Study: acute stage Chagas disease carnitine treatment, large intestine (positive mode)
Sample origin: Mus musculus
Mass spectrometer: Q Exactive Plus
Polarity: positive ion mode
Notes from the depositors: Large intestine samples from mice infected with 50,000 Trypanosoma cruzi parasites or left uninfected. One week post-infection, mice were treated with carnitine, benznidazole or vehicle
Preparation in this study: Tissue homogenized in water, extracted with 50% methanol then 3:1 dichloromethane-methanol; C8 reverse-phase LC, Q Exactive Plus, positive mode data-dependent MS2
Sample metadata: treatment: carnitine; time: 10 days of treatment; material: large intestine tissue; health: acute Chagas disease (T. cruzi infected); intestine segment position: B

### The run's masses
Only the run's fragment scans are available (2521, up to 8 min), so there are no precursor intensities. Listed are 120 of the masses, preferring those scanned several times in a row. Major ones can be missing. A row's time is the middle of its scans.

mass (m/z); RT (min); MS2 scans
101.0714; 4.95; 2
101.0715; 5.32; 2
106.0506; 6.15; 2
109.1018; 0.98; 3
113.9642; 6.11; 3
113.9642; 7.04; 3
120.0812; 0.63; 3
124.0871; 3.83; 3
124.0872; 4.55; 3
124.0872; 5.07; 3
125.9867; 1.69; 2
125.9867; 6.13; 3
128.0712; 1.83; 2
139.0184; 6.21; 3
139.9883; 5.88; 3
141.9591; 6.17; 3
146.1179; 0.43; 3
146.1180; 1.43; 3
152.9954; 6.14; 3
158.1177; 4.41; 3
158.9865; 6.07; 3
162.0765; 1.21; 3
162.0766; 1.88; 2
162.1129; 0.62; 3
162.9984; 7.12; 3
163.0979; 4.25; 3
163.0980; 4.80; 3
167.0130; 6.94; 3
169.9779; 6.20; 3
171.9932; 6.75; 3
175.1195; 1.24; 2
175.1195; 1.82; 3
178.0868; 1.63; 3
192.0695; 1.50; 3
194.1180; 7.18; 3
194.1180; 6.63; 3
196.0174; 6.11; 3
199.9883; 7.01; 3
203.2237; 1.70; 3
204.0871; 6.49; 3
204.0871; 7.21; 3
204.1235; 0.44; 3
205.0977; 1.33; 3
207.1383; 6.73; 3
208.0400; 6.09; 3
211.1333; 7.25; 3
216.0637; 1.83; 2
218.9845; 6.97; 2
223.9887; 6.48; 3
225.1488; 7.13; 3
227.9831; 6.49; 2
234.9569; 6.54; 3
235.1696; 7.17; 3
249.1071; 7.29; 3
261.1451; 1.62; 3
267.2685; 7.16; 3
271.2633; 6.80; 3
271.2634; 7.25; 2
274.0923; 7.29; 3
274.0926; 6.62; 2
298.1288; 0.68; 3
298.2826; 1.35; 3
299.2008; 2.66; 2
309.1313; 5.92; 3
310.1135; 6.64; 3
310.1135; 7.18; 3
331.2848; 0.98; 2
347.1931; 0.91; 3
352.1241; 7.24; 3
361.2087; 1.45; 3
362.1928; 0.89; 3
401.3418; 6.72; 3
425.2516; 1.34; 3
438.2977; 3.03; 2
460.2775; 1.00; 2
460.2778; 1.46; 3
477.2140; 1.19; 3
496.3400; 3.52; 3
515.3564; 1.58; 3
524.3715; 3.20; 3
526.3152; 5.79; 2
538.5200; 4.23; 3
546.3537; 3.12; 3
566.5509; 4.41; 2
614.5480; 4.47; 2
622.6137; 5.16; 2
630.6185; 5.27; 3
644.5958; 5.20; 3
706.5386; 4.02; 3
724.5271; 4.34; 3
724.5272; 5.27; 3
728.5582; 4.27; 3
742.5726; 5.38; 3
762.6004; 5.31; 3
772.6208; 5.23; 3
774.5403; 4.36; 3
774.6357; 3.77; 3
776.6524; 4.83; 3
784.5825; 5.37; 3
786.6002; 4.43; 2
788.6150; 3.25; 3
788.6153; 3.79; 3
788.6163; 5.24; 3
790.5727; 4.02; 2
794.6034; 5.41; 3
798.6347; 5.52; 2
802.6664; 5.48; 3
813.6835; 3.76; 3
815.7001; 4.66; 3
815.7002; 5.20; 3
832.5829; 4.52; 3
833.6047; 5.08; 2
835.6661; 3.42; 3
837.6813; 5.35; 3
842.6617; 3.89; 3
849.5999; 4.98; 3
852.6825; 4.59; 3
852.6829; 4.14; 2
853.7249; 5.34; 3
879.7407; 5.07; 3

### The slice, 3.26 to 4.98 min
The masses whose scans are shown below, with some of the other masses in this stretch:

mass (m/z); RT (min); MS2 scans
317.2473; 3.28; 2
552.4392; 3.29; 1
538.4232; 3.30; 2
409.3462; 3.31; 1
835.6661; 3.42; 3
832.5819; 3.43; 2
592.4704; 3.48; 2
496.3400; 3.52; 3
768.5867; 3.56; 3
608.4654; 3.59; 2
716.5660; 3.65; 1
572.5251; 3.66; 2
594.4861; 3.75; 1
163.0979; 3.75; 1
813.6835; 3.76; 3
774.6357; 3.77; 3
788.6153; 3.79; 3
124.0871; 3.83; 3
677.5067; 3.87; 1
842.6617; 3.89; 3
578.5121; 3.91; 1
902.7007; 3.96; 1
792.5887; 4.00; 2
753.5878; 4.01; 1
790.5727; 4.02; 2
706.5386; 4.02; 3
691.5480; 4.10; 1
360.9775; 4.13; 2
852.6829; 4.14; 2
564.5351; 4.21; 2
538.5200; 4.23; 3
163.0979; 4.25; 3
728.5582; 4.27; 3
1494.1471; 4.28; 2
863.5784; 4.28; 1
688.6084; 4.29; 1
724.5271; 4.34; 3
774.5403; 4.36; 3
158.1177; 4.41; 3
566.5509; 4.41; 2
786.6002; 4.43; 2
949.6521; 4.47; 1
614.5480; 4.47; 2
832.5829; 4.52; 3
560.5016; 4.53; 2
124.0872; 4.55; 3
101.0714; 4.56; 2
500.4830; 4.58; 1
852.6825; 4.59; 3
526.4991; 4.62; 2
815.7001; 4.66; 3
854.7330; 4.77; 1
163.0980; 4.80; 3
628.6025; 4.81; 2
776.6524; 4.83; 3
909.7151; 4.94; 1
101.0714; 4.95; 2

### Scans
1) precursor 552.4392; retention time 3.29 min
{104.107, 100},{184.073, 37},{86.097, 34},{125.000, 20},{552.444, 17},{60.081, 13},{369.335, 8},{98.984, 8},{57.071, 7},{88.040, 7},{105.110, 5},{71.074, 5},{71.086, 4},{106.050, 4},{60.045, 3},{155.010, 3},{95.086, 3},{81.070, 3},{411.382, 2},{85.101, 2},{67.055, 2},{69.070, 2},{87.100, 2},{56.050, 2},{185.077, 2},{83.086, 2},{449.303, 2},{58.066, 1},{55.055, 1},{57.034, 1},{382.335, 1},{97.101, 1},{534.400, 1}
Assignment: Tentatively the lipid LPC O-21:0 (C29H62NO6P, [M+H]+).
Fragment ions: 552.444 C29H63NO6P+ precursor; 184.073 C5H15NO4P+; 125.000 C2H6O4P+; 104.107 C5H14NO+; 98.984 H4O4P+; 88.040 C3H6NO2+; 86.097 C5H12N+; 71.086 C5H11+; 60.081 C3H10N+; 57.071 C4H9+

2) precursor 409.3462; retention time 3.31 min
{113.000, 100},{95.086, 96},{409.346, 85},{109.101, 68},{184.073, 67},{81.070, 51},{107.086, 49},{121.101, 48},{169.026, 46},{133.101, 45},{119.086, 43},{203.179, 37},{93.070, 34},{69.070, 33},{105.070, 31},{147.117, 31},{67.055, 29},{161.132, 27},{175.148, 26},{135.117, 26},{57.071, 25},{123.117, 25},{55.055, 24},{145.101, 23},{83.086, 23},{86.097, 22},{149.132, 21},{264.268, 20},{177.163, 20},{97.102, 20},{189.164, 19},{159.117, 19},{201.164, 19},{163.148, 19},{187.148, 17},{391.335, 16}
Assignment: Losses from the precursor: H2O to 391.335. Low-mass fragments fit 163.148 C12H19+, 161.132 C12H17+, 159.117 C12H15+, 149.132 C11H17+, 147.117 C11H15+, 145.101 C11H13+, 135.117 C10H15+, 133.101 C10H13+, 123.117 C9H15+, 121.101 C9H13+, 119.086 C9H11+, 109.101 C8H13+, 107.086 C8H11+, 105.070 C8H9+, 97.102 C7H13+, 95.086 C7H11+, 93.070 C7H9+, 86.097 C5H12N+, 83.086 C6H11+, 81.070 C6H9+, 69.070 C5H9+, 67.055 C5H7+, 57.071 C4H9+, 55.055 C4H7+. No formula scored well. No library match.

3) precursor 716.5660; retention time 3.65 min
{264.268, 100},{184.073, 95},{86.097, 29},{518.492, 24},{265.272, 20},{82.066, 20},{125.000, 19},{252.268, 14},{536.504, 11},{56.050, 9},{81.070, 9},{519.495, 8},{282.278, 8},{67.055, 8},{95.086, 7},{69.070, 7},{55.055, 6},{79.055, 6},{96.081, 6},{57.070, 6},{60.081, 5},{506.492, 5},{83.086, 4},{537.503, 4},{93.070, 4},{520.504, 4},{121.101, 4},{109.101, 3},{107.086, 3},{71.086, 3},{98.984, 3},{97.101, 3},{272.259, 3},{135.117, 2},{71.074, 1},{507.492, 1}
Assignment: Losses from the precursor: C6H12O6 to 536.504. Low-mass fragments fit 96.081 C6H10N+, 95.086 C7H11+, 86.097 C5H12N+, 82.066 C5H8N+, 81.070 C6H9+, 79.055 C6H7+, 69.070 C5H9+, 67.055 C5H7+, 60.081 C3H10N+, 57.070 C4H9+, 56.050 C3H6N+, 55.055 C4H7+. No formula scored well. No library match.

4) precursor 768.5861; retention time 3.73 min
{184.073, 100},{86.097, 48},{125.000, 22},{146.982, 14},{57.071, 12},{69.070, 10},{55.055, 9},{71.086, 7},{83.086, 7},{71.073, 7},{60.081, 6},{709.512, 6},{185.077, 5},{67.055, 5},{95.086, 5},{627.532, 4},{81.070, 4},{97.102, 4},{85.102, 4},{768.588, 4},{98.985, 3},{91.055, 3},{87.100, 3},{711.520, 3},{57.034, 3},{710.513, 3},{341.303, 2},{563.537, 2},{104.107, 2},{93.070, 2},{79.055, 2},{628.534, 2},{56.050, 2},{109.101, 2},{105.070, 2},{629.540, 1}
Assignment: Tentative composition C44H83NO7P+. Likely class: Glycerophospholipids.
Fragment ions: 768.588 C44H83NO7P+ precursor; 184.073 C5H15NO4P+; 125.000 C2H6O4P+; 97.102 C7H13+; 95.086 C7H11+; 86.097 C5H12N+; 83.086 C6H11+; 81.070 C6H9+; 71.086 C5H11+; 69.070 C5H9+; 67.055 C5H7+; 60.081 C3H10N+; 57.071 C4H9+; 55.055 C4H7+

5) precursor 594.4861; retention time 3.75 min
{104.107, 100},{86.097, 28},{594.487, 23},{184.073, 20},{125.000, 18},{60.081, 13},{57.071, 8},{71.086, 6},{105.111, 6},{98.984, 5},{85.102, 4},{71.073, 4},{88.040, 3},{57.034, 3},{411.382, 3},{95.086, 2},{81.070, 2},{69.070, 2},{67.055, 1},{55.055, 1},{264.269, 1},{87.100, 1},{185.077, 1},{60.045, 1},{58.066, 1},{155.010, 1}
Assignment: Likely the lipid LPC O-24:0 (C32H68NO6P, [M+H]+).
Fragment ions: 594.487 C32H69NO6P+ precursor; 184.073 C5H15NO4P+; 125.000 C2H6O4P+; 104.107 C5H14NO+; 98.984 H4O4P+; 86.097 C5H12N+; 85.102 C6H13+; 71.086 C5H11+; 60.081 C3H10N+; 57.071 C4H9+

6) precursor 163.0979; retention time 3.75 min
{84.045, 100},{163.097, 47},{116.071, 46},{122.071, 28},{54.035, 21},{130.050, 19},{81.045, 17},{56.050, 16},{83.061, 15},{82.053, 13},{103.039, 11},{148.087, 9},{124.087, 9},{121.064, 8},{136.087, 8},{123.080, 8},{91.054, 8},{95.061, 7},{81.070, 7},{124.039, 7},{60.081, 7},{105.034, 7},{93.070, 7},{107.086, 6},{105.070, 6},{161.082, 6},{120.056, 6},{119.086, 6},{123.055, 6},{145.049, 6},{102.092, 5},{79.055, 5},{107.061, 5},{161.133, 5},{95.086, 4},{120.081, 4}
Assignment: Tentative composition C8H11N4+. A better scan would help confirm this.

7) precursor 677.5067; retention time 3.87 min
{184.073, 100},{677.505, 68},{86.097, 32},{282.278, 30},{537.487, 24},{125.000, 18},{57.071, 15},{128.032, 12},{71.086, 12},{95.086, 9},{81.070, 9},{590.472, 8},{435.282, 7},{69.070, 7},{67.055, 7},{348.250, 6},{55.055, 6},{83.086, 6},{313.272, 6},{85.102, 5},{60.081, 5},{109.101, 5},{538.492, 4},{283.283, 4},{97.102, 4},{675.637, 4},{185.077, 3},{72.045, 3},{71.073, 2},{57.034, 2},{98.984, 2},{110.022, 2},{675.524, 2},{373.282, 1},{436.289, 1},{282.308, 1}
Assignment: Low-mass fragments fit 95.086 C7H11+, 86.097 C5H12N+, 85.102 C6H13+, 83.086 C6H11+, 81.070 C6H9+, 71.086 C5H11+, 69.070 C5H9+, 67.055 C5H7+, 60.081 C3H10N+, 57.071 C4H9+, 55.055 C4H7+. No formula scored well. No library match.

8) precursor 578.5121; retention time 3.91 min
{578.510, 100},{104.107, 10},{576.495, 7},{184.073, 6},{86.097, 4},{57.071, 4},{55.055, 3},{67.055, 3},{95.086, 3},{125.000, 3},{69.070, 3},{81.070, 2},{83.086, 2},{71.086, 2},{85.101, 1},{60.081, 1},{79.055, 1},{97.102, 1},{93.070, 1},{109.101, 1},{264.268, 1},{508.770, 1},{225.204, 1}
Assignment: Low-mass fragments fit 109.101 C8H13+, 104.107 C5H14NO+, 97.102 C7H13+, 95.086 C7H11+, 93.070 C7H9+, 86.097 C5H12N+, 85.101 C6H13+, 83.086 C6H11+, 81.070 C6H9+, 79.055 C6H7+, 71.086 C5H11+, 69.070 C5H9+, 67.055 C5H7+, 60.081 C3H10N+, 57.071 C4H9+, 55.055 C4H7+. Often a marker: 104.107 (choline); isomers are possible. No formula scored well. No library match.

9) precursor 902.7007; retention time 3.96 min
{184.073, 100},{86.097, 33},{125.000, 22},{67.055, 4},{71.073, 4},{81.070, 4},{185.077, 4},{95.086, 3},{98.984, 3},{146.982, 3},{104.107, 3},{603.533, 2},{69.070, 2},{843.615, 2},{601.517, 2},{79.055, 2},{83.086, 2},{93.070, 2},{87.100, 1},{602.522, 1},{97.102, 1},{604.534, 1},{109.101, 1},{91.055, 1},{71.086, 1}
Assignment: C54H97NO7P+; most likely C54H96NO7P as [M+H]+. No structure assigned. A better scan would help confirm this.
Fragment ions: 184.073 C5H15NO4P+; 125.000 C2H6O4P+; 86.097 C5H12N+; 67.055 C5H7+

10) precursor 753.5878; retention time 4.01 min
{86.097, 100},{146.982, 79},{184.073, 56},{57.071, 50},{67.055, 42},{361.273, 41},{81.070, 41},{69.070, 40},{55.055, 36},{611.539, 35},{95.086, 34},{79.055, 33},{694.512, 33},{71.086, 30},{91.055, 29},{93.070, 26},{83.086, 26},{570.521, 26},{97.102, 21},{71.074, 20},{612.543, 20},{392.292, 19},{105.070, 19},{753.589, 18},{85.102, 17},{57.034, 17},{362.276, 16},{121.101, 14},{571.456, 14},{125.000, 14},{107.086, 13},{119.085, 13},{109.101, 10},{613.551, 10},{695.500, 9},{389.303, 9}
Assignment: Likely the lipid SM 36:1;O2 (C41H83N2O6P, [M+Na]+). Another ion of the same compound would help confirm this.
Fragment ions: 753.589 C41H83N2NaO6P+ precursor; 571.456 C30H65N2NaO4P+; 570.521 C36H69NNaO2+; 146.982 C2H5NaO4P+; 121.101 C9H13+; 119.085 C9H11+; 109.101 C8H13+; 107.086 C8H11+; 105.070 C8H9+; 97.102 C7H13+; 95.086 C7H11+; 93.070 C7H9+; 91.055 C7H7+; 86.097 C5H12N+; 85.102 C6H13+; 83.086 C6H11+; 81.070 C6H9+; 79.055 C6H7+; 71.086 C5H11+; 69.070 C5H9+; 67.055 C5H7+; 57.071 C4H9+; 57.034 C3H5O+; 55.055 C4H7+

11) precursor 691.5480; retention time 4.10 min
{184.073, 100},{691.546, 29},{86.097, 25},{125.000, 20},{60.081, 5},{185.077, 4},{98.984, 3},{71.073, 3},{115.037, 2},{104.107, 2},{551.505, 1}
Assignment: Tentatively the lipid PC O-30:1 (C38H76NO7P, [M+H]+). The selected precursor is its M+1 isotope peak.

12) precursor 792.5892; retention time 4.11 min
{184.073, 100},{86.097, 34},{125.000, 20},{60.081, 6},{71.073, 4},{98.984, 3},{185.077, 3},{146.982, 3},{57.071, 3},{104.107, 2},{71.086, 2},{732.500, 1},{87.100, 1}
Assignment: Likely the lipid PC O-38:6 (C46H82NO7P, [M+H]+).
Fragment ions: 184.073 C5H15NO4P+; 125.000 C2H6O4P+; 86.097 C5H12N+; 60.081 C3H10N+

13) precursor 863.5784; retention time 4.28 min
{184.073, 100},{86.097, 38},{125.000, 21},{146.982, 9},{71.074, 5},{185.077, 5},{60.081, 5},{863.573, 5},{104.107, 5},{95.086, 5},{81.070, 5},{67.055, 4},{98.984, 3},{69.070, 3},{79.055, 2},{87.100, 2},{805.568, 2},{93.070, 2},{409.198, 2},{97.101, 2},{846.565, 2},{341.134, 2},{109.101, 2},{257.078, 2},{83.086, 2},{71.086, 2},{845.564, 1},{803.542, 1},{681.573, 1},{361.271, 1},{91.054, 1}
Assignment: Low-mass fragments fit 104.107 C5H14NO+, 86.097 C5H12N+, 60.081 C3H10N+. No formula scored well. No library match.

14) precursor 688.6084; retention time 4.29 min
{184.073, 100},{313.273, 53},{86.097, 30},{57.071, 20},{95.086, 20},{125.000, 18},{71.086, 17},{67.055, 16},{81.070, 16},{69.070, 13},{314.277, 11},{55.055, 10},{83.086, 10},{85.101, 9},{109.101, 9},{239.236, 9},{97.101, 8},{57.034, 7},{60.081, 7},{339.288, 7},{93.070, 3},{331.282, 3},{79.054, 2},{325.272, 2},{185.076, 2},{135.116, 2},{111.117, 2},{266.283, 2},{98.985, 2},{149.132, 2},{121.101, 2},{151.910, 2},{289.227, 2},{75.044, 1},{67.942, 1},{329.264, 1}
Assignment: Low-mass fragments fit 109.101 C8H13+, 97.101 C7H13+, 95.086 C7H11+, 86.097 C5H12N+, 85.101 C6H13+, 83.086 C6H11+, 81.070 C6H9+, 71.086 C5H11+, 69.070 C5H9+, 67.055 C5H7+, 60.081 C3H10N+, 57.071 C4H9+, 57.034 C3H5O+, 55.055 C4H7+. No formula scored well. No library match.

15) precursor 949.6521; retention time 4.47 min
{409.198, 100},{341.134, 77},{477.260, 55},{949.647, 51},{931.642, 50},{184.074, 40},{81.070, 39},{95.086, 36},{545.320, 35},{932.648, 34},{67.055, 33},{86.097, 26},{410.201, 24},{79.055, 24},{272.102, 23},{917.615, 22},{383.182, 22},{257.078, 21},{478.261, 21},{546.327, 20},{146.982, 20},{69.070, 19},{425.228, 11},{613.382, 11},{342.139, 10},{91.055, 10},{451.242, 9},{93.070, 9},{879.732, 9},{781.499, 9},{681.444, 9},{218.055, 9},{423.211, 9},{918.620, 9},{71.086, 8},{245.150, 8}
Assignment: Losses from the precursor: H2O to 931.642. Low-mass fragments fit 95.086 C7H11+, 93.070 C7H9+, 91.055 C7H7+, 86.097 C5H12N+, 81.070 C6H9+, 79.055 C6H7+, 71.086 C5H11+, 69.070 C5H9+, 67.055 C5H7+. No formula scored well. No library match.

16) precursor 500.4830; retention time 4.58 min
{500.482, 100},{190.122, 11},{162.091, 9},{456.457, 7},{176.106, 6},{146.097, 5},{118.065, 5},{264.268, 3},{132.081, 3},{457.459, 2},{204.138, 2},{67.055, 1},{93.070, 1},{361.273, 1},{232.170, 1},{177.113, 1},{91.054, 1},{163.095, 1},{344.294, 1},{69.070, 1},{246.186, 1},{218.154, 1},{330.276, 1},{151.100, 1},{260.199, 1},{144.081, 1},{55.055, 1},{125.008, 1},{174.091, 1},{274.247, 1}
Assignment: C34H62NO+; most likely C34H65NO3 as [M+H-2H2O]+. No structure assigned. A better scan would help confirm this.
Fragment ions: 500.482 C34H62NO+ precursor; 456.457 C32H58N+ (C2H4O lost); 344.294 C23H38NO+; 264.268 C18H34N+; 246.186 C16H24NO+; 232.170 C15H22NO+; 218.154 C14H20NO+; 204.138 C13H18NO+; 190.122 C12H16NO+; 176.106 C11H14NO+; 162.091 C10H12NO+; 146.097 C10H12N+; 144.081 C10H10N+; 132.081 C9H10N+; 118.065 C8H8N+; 93.070 C7H9+; 91.054 C7H7+; 69.070 C5H9+; 67.055 C5H7+; 55.055 C4H7+

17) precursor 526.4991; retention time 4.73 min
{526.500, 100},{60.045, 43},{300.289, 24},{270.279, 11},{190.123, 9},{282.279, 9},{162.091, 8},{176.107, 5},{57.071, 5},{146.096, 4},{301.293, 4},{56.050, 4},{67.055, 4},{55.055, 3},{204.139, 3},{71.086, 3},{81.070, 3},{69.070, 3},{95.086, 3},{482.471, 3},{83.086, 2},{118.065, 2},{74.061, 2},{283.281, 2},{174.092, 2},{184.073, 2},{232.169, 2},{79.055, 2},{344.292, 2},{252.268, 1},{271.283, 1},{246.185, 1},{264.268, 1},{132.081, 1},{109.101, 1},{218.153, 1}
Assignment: Low-mass fragments fit 146.096 C10H12N+, 118.065 C8H8N+, 95.086 C7H11+, 83.086 C6H11+, 81.070 C6H9+, 71.086 C5H11+, 69.070 C5H9+, 67.055 C5H7+, 60.045 C2H6NO+, 57.071 C4H9+, 56.050 C3H6N+, 55.055 C4H7+. No formula scored well. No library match.

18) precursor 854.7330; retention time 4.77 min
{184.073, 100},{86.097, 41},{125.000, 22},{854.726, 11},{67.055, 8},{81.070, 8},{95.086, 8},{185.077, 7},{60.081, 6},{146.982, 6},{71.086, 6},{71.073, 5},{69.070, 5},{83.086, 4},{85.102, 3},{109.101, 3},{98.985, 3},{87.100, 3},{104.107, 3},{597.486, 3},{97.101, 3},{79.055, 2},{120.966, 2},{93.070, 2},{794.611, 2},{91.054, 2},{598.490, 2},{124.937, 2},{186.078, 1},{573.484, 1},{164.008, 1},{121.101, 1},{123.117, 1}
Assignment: Low-mass fragments fit 95.086 C7H11+, 86.097 C5H12N+, 81.070 C6H9+, 71.086 C5H11+, 67.055 C5H7+, 60.081 C3H10N+. No formula scored well. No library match.

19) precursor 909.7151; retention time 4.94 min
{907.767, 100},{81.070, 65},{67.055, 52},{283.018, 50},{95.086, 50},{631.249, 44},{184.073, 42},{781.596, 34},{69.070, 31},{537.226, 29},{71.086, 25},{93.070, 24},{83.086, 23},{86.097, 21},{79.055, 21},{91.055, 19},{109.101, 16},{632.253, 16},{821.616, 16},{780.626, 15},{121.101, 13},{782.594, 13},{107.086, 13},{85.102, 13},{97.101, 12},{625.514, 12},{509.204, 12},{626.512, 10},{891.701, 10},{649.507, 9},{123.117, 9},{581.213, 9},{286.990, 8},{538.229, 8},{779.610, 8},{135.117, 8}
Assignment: Low-mass fragments fit 135.117 C10H15+, 123.117 C9H15+, 121.101 C9H13+, 109.101 C8H13+, 107.086 C8H11+, 97.101 C7H13+, 95.086 C7H11+, 93.070 C7H9+, 91.055 C7H7+, 86.097 C5H12N+, 85.102 C6H13+, 83.086 C6H11+, 81.070 C6H9+, 79.055 C6H7+, 71.086 C5H11+, 69.070 C5H9+, 67.055 C5H7+. Often a marker: 91.055 (benzyl or tropylium); isomers are possible. No formula scored well. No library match.

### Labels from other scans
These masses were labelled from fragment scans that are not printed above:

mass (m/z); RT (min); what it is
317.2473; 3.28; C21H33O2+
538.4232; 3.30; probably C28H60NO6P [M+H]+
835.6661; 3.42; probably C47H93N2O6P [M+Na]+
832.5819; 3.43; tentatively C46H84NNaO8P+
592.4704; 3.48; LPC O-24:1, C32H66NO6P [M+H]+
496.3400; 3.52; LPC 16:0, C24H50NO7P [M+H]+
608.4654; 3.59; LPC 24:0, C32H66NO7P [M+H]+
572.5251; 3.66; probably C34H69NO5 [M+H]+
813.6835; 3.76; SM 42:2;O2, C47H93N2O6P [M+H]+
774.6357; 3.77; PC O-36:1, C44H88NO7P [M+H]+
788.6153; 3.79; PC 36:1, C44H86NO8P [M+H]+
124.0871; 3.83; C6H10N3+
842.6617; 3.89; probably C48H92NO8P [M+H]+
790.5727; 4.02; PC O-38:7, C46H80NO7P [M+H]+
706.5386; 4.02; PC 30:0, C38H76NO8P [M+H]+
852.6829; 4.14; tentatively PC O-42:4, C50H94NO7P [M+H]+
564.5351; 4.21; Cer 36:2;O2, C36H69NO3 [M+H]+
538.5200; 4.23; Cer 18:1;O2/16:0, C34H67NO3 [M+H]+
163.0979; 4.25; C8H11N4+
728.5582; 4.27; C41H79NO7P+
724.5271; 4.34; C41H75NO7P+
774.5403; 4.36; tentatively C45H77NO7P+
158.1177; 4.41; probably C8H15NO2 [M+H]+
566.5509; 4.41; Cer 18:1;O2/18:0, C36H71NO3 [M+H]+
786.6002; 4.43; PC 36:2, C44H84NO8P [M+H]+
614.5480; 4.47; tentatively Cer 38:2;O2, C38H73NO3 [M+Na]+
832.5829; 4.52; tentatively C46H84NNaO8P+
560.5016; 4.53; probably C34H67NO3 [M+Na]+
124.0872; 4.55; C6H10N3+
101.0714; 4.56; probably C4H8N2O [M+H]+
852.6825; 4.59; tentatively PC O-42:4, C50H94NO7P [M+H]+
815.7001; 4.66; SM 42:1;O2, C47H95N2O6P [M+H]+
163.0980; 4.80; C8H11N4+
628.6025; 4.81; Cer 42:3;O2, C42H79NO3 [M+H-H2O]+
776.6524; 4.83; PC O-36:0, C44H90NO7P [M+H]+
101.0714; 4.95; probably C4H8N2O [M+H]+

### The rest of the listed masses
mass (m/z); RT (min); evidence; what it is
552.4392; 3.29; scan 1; tentatively LPC O-21:0, C29H62NO6P [M+H]+
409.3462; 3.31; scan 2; unknown
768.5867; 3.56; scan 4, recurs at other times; tentatively C44H83NO7P+ (perhaps background, or a peak's tail)
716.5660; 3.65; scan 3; unknown
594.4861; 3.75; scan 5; likely LPC O-24:0, C32H68NO6P [M+H]+
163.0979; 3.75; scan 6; tentatively C8H11N4+
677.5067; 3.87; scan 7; unknown
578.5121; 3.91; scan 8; unknown
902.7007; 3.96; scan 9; probably C54H96NO7P [M+H]+
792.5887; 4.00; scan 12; likely PC O-38:6, C46H82NO7P [M+H]+
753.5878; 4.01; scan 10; likely SM 36:1;O2, C41H83N2O6P [M+Na]+
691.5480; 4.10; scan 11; perhaps an isotope peak of C38H77NO7P+
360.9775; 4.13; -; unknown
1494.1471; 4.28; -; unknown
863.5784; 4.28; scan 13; unknown
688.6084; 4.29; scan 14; unknown
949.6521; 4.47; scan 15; unknown
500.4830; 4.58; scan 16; probably C34H65NO3 [M+H-2H2O]+
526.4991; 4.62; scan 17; unknown
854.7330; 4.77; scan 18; unknown
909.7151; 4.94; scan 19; unknown